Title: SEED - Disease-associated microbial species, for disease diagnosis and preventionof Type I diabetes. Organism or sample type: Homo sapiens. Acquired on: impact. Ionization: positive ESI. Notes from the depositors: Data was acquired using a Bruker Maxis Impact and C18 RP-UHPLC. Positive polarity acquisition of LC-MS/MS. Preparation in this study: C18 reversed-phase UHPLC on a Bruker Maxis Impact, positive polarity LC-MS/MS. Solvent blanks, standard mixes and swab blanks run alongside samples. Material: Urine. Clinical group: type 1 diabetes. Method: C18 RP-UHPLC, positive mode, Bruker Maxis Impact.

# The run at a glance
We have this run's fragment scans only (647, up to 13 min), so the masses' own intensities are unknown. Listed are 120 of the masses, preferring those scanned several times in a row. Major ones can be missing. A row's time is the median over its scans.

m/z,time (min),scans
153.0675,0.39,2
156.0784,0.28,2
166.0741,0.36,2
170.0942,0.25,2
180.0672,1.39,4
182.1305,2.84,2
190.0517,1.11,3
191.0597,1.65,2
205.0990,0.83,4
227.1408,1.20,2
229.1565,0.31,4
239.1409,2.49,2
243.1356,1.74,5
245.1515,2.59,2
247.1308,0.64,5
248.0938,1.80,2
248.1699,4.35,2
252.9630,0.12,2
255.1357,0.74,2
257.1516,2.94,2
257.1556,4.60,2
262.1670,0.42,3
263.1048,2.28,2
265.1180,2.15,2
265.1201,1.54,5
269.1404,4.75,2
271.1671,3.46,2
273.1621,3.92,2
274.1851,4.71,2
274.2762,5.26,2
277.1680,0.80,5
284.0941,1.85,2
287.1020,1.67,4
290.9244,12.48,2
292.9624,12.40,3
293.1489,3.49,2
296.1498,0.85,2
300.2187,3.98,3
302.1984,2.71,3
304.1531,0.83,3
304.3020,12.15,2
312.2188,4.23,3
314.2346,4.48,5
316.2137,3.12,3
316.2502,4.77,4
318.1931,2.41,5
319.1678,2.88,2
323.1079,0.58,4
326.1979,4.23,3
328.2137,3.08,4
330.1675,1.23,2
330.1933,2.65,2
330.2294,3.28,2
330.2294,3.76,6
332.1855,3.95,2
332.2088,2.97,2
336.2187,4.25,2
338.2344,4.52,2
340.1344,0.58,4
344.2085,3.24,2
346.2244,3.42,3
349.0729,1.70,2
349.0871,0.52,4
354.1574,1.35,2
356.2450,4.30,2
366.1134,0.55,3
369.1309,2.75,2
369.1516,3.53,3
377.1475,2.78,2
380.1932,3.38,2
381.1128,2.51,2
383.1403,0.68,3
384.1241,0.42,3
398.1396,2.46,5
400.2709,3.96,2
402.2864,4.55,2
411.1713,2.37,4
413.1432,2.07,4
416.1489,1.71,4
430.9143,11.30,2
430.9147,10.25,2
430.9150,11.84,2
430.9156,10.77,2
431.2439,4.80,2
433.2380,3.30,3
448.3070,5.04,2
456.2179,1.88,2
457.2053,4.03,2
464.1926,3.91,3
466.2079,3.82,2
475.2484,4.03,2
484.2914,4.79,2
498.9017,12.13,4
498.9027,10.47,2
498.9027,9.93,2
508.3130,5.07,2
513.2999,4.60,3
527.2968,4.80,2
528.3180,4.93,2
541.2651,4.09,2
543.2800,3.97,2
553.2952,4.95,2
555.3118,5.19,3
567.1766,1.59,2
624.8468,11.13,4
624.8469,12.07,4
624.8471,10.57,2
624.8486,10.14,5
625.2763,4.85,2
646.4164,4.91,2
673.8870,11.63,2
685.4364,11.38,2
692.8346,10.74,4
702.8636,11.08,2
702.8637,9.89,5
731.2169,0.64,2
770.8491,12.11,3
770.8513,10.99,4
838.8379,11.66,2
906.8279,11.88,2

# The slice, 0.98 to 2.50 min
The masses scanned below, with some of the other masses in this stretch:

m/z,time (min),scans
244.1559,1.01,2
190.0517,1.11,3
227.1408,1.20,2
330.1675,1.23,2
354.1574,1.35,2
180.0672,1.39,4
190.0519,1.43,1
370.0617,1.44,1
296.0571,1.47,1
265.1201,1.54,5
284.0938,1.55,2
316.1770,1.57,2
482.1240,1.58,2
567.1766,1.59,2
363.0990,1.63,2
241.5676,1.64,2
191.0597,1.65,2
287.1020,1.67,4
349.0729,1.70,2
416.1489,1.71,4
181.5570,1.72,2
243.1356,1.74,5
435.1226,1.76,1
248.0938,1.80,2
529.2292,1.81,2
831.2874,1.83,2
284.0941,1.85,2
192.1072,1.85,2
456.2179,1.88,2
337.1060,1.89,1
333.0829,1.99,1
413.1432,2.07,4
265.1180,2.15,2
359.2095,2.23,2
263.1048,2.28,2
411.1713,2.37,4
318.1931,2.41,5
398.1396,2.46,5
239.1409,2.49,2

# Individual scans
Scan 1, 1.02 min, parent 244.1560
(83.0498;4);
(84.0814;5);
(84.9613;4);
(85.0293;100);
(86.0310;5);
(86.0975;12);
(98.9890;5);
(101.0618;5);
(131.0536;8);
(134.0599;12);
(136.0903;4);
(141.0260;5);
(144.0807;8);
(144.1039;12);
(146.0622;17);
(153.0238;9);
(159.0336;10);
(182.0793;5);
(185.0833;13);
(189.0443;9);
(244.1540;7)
CAR 5:1, C12H21NO4, [M+H]+; acylcarnitine by its class-specific fragments.
Peaks: 83.0498 C5H7O+ (loss of C7H15NO3); 84.0814 C5H10N+ (loss of C7H12O4); 85.0293 C4H5O2+ (loss of C8H17NO2); 86.0975 C5H12N+ (loss of C7H10O4); 144.1039 C7H14NO2+ (loss of C5H8O2); 146.0622 C9H8NO+; 185.0833 C9H13O4+ (loss of C3H9N); 244.1540 precursor

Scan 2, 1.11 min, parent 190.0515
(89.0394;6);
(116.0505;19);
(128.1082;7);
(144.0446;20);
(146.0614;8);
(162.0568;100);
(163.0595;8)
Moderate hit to Kynurenic acid, O=C(O)c1cc(=O)c2ccccc2[nH]1; C10H7NO3 as [M+H]+. The formula is firmer than the structure. Alternative with the same formula: 1-oxo-1,2-dihydroisoquinoline-3-carboxylic acid (O=C(O)c1cc2ccccc2c(=O)[nH]1).
Peaks: 89.0394 C7H5+ (loss of C3H3NO3); 116.0505 C8H6N+ (loss of C2H2O3); 144.0446 C9H6NO+ (loss of CH2O2); 162.0568 C9H8NO2+ (loss of CO)

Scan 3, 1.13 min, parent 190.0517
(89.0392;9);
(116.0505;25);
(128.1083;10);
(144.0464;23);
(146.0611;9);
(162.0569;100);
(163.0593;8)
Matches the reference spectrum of Kynurenic acid. Formula C10H7NO3, ion [M+H]+, structure O=C(O)c1cc(=O)c2ccccc2[nH]1. The isomer 1-oxo-1,2-dihydroisoquinoline-3-carboxylic acid (O=C(O)c1cc2ccccc2c(=O)[nH]1) fits about as well.
Peaks: 89.0392 C7H5+ (loss of C3H3NO3); 116.0505 C8H6N+ (loss of C2H2O3); 144.0464 C9H6NO+ (loss of CH2O2); 162.0569 C9H8NO2+ (loss of CO)

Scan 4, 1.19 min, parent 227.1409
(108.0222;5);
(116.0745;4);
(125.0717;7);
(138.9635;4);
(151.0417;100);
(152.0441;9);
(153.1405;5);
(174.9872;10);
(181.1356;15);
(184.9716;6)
Tentative composition C11H19N2O3+. Much of the strong signal is not assigned to this ion.

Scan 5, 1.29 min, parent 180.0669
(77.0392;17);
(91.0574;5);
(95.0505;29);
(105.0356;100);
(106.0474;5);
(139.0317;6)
Ion formula C9H10NO3+; adduct and structure open. Estimated probability 1.00. Likely class: Benzene and substituted derivatives.
Peaks: 77.0392 C6H5+ (loss of C3H5NO3); 95.0505 C6H7O+ (loss of C3H3NO2); 105.0356 C7H5O+ (loss of C2H5NO2)

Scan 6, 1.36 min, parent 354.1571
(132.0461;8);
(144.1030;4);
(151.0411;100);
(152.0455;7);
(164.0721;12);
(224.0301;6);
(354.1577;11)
Tentative composition C17H24NO7+. Estimated probability 0.73.
Peaks: 132.0461 C8H6NO+; 144.1030 C7H14NO2+; 151.0411 C8H7O3+; 164.0721 C9H10NO2+ (loss of C8H14O5)

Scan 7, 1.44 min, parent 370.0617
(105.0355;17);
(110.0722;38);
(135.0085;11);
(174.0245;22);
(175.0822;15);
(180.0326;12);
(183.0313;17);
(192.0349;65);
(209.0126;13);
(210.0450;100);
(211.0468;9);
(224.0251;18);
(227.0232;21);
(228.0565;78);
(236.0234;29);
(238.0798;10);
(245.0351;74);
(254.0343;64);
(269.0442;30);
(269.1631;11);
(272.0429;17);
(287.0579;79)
Candidate ion formulas, none certain: C18H13ClN3O4+, score 0.08. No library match.

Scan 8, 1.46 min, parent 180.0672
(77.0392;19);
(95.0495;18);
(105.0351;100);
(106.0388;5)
Ion formula C9H10NO3+; adduct and structure open. Estimated probability 1.00.
Peaks: 77.0392 C6H5+ (loss of C3H5NO3); 95.0495 C6H7O+ (loss of C3H3NO2); 105.0351 C7H5O+ (loss of C2H5NO2)

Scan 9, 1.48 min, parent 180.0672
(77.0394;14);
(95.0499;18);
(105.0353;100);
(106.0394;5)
Ion formula C9H10NO3+; adduct and structure open. Estimated probability 1.00.
Peaks: 77.0394 C6H5+ (loss of C3H5NO3); 95.0499 C6H7O+ (loss of C3H3NO2); 105.0353 C7H5O+ (loss of C2H5NO2)

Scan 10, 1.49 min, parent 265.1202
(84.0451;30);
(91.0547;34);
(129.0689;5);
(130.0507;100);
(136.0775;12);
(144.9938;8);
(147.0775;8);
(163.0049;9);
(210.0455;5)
[M+H]+ of C13H16N2O4. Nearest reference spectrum Phenylacetylglutamine, NC(=O)CCC(NC(=O)Cc1ccccc1)C(=O)O; the fit is partial, so an isomer is as likely.
Peaks: 84.0451 C4H6NO+ (loss of C9H11NO3); 91.0547 C7H7+ (loss of C6H10N2O4); 130.0507 C5H8NO3+ (loss of C8H9NO); 136.0775 C8H10NO+ (loss of C5H7NO3); 147.0775 C5H11N2O3+ (loss of C8H6O)

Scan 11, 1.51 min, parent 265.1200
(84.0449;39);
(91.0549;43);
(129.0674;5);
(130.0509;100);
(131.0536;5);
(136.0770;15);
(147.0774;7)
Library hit: Phenylacetylglutamine; C13H16N2O4; [M+H]+; O=C(N)CCC(NC(=O)Cc1ccccc1)C(=O)O. No standard was run, so an isomer is possible.
Peaks: 84.0449 C4H6NO+ (loss of C9H11NO3); 91.0549 C7H7+ benzyl/tropylium; 129.0674 C5H9N2O2+ (loss of C8H8O2); 130.0509 C5H8NO3+ from *C(CCC(N)=O)C(=O)O; 136.0770 C8H10NO+ from *NC(=O)Cc1ccccc1; 147.0774 C5H11N2O3+ from *NC(CCC(N)=O)C(=O)O

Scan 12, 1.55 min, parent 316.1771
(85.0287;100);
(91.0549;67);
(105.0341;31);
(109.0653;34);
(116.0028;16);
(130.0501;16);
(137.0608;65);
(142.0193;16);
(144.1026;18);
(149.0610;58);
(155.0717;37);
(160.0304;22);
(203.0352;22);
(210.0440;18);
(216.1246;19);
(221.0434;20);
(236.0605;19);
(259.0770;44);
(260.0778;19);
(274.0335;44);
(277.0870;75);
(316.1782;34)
[M+H]+ of CAR 8:2;O2, C15H25NO6 (rule-based lipid annotation).
Peaks: 85.0287 C4H5O2+; 91.0549 C7H7+; 105.0341 C7H5O+; 109.0653 C7H9O+; 130.0501 C5H8NO3+ (loss of C10H18O3); 137.0608 C8H9O2+ (loss of C7H17NO4); 144.1026 C7H14NO2+ (loss of C8H12O4); 149.0610 C9H9O2+; 155.0717 C8H11O3+ (loss of C7H15NO3); 216.1246 C10H18NO4+ (loss of C5H8O2); 316.1782 precursor

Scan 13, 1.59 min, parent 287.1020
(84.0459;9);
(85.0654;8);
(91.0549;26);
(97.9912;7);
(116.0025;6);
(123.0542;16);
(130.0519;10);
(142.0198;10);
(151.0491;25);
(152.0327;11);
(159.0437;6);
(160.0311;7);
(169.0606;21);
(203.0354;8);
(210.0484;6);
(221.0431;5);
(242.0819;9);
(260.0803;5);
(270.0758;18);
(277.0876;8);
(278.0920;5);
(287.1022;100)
Best structure, with high confidence: Phenylacetylglutamine, NC(=O)CCC(NC(=O)Cc1ccccc1)C(=O)O (C13H16N2O4, [M+Na]+). Estimated probability 0.92. Likely class: Carboxylic acids and derivatives.
Possible structures for C13H16N2O4 [M+Na]+ (probability): Phenylacetylglutamine, NC(=O)CCC(NC(=O)Cc1ccccc1)C(=O)O, p=92%; other, p=8%
Peaks: 84.0459 C4H6NO+; 85.0654 C5H9O+; 91.0549 C7H7+ benzyl/tropylium; 123.0542 C4H8N2NaO+ (loss of C9H8O3); 130.0519 C5H8NO3+ from *C(CCC(N)=O)C(=O)O; 151.0491 C5H8N2NaO2+ (loss of C8H8O2); 152.0327 C5H7NNaO3+ (loss of C8H9NO); 159.0437 C8H8NaO2+ (loss of C5H8N2O2); 169.0606 C5H10N2NaO3+ (loss of C8H6O); 203.0354 C11H7O4+; 242.0819 C12H13NNaO3+ (loss of CH3NO); 260.0803 C11H13N2NaO4+•; 270.0758 C13H13NNaO4+ (loss of NH3); 287.1022 precursor

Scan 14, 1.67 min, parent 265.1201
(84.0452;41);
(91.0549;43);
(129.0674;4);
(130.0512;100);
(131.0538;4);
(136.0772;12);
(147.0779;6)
[M+H]+ of Phenylacetylglutamine (C13H16N2O4); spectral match. NC(=O)CCC(NC(=O)Cc1ccccc1)C(=O)O.
Peaks: 84.0452 C4H6NO+ (loss of C9H11NO3); 91.0549 C7H7+ benzyl/tropylium; 129.0674 C5H9N2O2+ (loss of C8H8O2); 130.0512 C5H8NO3+ from *C(CCC(N)=O)C(=O)O; 136.0772 C8H10NO+ from *NC(=O)Cc1ccccc1; 147.0779 C5H11N2O3+ from *NC(CCC(N)=O)C(=O)O

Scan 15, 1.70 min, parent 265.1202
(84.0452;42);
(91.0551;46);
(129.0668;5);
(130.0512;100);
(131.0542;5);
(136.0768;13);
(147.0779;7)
Phenylacetylglutamine, C13H16N2O4, [M+H]+, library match (level 2). SMILES NC(=O)CCC(NC(=O)Cc1ccccc1)C(=O)O.
Peaks: 84.0452 C4H6NO+ (loss of C9H11NO3); 91.0551 C7H7+ benzyl/tropylium; 129.0668 C5H9N2O2+ (loss of C8H8O2); 130.0512 C5H8NO3+ from *C(CCC(N)=O)C(=O)O; 136.0768 C8H10NO+ from *NC(=O)Cc1ccccc1; 147.0779 C5H11N2O3+ from *NC(CCC(N)=O)C(=O)O

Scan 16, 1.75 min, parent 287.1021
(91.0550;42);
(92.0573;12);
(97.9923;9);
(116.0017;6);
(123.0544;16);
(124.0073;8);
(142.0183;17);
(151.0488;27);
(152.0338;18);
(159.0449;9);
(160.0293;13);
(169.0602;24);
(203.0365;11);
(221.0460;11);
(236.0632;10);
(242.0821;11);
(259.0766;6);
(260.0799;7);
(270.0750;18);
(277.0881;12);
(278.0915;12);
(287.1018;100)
Best structure, with high confidence: Phenylacetylglutamine, NC(=O)CCC(NC(=O)Cc1ccccc1)C(=O)O (C13H16N2O4, [M+Na]+). Estimated probability 0.93.
Possible structures for C13H16N2O4 [M+Na]+ (probability): Phenylacetylglutamine, NC(=O)CCC(NC(=O)Cc1ccccc1)C(=O)O, p=93%; other, p=7%
Peaks: 91.0550 C7H7+ benzyl/tropylium; 123.0544 C4H8N2NaO+ (loss of C9H8O3); 151.0488 C5H8N2NaO2+ (loss of C8H8O2); 152.0338 C5H7NNaO3+ (loss of C8H9NO); 159.0449 C10H7O2+ (loss of C3H9N2NaO2); 169.0602 C5H10N2NaO3+ (loss of C8H6O); 203.0365 C11H7O4+; 242.0821 C12H13NNaO3+ (loss of CH3NO); 260.0799 C11H13N2NaO4+•; 270.0750 C13H13NNaO4+ (loss of NH3); 287.1018 precursor

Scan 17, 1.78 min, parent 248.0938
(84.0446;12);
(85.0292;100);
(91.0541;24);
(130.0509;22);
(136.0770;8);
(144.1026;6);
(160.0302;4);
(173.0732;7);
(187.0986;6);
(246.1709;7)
C13H14NO4+; most likely C13H13NO4 as [M+H]+. No structure assigned. Estimated probability 0.74.
Peaks: 84.0446 C4H6NO+ (loss of C9H8O3); 85.0292 C4H5O2+ (loss of C9H9NO2); 91.0541 C7H7+ (loss of C6H7NO4); 130.0509 C5H8NO3+ (loss of C8H6O); 136.0770 C8H10NO+ (loss of C5H4O3)

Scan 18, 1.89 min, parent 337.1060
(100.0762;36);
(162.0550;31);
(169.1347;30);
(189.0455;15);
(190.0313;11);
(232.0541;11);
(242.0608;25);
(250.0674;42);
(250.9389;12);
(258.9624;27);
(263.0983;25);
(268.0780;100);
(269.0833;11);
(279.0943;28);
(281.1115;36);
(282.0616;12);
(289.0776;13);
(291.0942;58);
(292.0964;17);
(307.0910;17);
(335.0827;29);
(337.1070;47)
Tentative composition C18H18NaO5+. Another ion of the same compound would help confirm this. Much of the strong signal is not assigned to this ion.

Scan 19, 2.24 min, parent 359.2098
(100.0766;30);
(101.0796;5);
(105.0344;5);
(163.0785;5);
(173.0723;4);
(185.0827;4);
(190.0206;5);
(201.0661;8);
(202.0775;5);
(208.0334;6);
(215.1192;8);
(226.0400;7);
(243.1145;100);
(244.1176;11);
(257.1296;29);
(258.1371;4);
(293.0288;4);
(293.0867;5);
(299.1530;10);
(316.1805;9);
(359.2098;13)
Candidate ion formulas, none certain: C19H27N4O3+, score 0.10. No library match.

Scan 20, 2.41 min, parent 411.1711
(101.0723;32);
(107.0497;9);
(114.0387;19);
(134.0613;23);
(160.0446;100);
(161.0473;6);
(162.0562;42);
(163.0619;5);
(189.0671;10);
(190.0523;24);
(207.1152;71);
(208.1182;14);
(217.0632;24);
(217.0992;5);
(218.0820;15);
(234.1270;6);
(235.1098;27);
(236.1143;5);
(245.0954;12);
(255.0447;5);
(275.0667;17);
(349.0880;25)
By mass alone: 101.0723 C4H9N2O+. Candidate ion formulas, none certain: C18H27N4O5S+, score 0.14. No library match.

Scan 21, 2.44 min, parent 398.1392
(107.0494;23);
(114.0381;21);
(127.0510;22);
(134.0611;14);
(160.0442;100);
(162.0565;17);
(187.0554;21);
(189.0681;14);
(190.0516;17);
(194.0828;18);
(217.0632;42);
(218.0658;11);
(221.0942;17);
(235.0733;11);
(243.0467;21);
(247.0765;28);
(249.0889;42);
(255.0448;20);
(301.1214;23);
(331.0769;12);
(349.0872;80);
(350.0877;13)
Tentative composition C17H24N3O6S+. Estimated probability 0.70.
Peaks: 107.0494 C7H7O+; 114.0381 C5H8NS+; 127.0510 C5H7N2O2+; 134.0611 C8H8NO+; 160.0442 C6H10NO2S+; 162.0565 C9H8NO2+; 189.0681 C10H9N2O2+; 190.0516 C10H8NO3+; 194.0828 C10H12NO3+; 217.0632 C11H9N2O3+ (loss of C6H15NO3S); 221.0942 C11H13N2O3+ (loss of C6H11NO3S); 235.0733 C11H11N2O4+ (loss of C6H13NO2S); 243.0467 C9H11N2O4S+ (loss of C8H13NO2); 247.0765 C9H15N2O4S+ (loss of C8H9NO2); 249.0889 C12H13N2O4+ (loss of C5H11NO2S); 255.0448 C10H11N2O4S+ (loss of C7H13NO2); 301.1214 C16H17N2O4+; 331.0769 C16H15N2O4S+; 349.0872 C16H17N2O5S+

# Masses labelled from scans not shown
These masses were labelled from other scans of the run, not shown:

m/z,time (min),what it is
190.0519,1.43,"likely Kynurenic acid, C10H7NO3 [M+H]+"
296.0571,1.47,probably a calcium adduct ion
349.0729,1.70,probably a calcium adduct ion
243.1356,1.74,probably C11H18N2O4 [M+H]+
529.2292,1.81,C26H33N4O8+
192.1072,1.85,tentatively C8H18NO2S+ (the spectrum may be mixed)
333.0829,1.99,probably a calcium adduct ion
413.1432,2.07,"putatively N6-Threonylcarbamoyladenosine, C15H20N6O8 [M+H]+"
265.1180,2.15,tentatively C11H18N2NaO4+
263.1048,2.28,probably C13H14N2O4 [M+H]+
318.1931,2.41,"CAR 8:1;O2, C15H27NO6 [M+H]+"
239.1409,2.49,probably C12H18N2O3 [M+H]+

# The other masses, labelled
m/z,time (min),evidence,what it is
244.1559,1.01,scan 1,"CAR 5:1, C12H21NO4 [M+H]+"
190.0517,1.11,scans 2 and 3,"putatively Kynurenic acid or an isomer, C10H7NO3 [M+H]+"
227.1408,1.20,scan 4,tentatively C11H19N2O3+ (the spectrum may be mixed)
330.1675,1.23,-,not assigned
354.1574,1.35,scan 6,tentatively C17H24NO7+
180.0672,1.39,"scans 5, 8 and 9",C9H10NO3+
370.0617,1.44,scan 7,not assigned
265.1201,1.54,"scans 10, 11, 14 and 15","putatively Phenylacetylglutamine, C13H16N2O4 [M+H]+"
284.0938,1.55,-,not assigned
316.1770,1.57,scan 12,"CAR 8:2;O2, C15H25NO6 [M+H]+"
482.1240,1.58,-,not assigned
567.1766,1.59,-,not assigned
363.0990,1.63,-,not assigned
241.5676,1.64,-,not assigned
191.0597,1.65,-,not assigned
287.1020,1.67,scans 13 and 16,"Phenylacetylglutamine, C13H16N2O4 [M+Na]+"
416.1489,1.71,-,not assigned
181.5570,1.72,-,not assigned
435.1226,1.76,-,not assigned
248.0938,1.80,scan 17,probably C13H13NO4 [M+H]+
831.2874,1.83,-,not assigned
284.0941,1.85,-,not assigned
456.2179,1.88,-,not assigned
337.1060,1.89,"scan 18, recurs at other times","tentatively C18H18NaO5+ (the spectrum may be mixed) (perhaps background, or a peak's tail)"
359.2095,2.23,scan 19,not assigned
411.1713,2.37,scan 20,not assigned
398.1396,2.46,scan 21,tentatively C17H24N3O6S+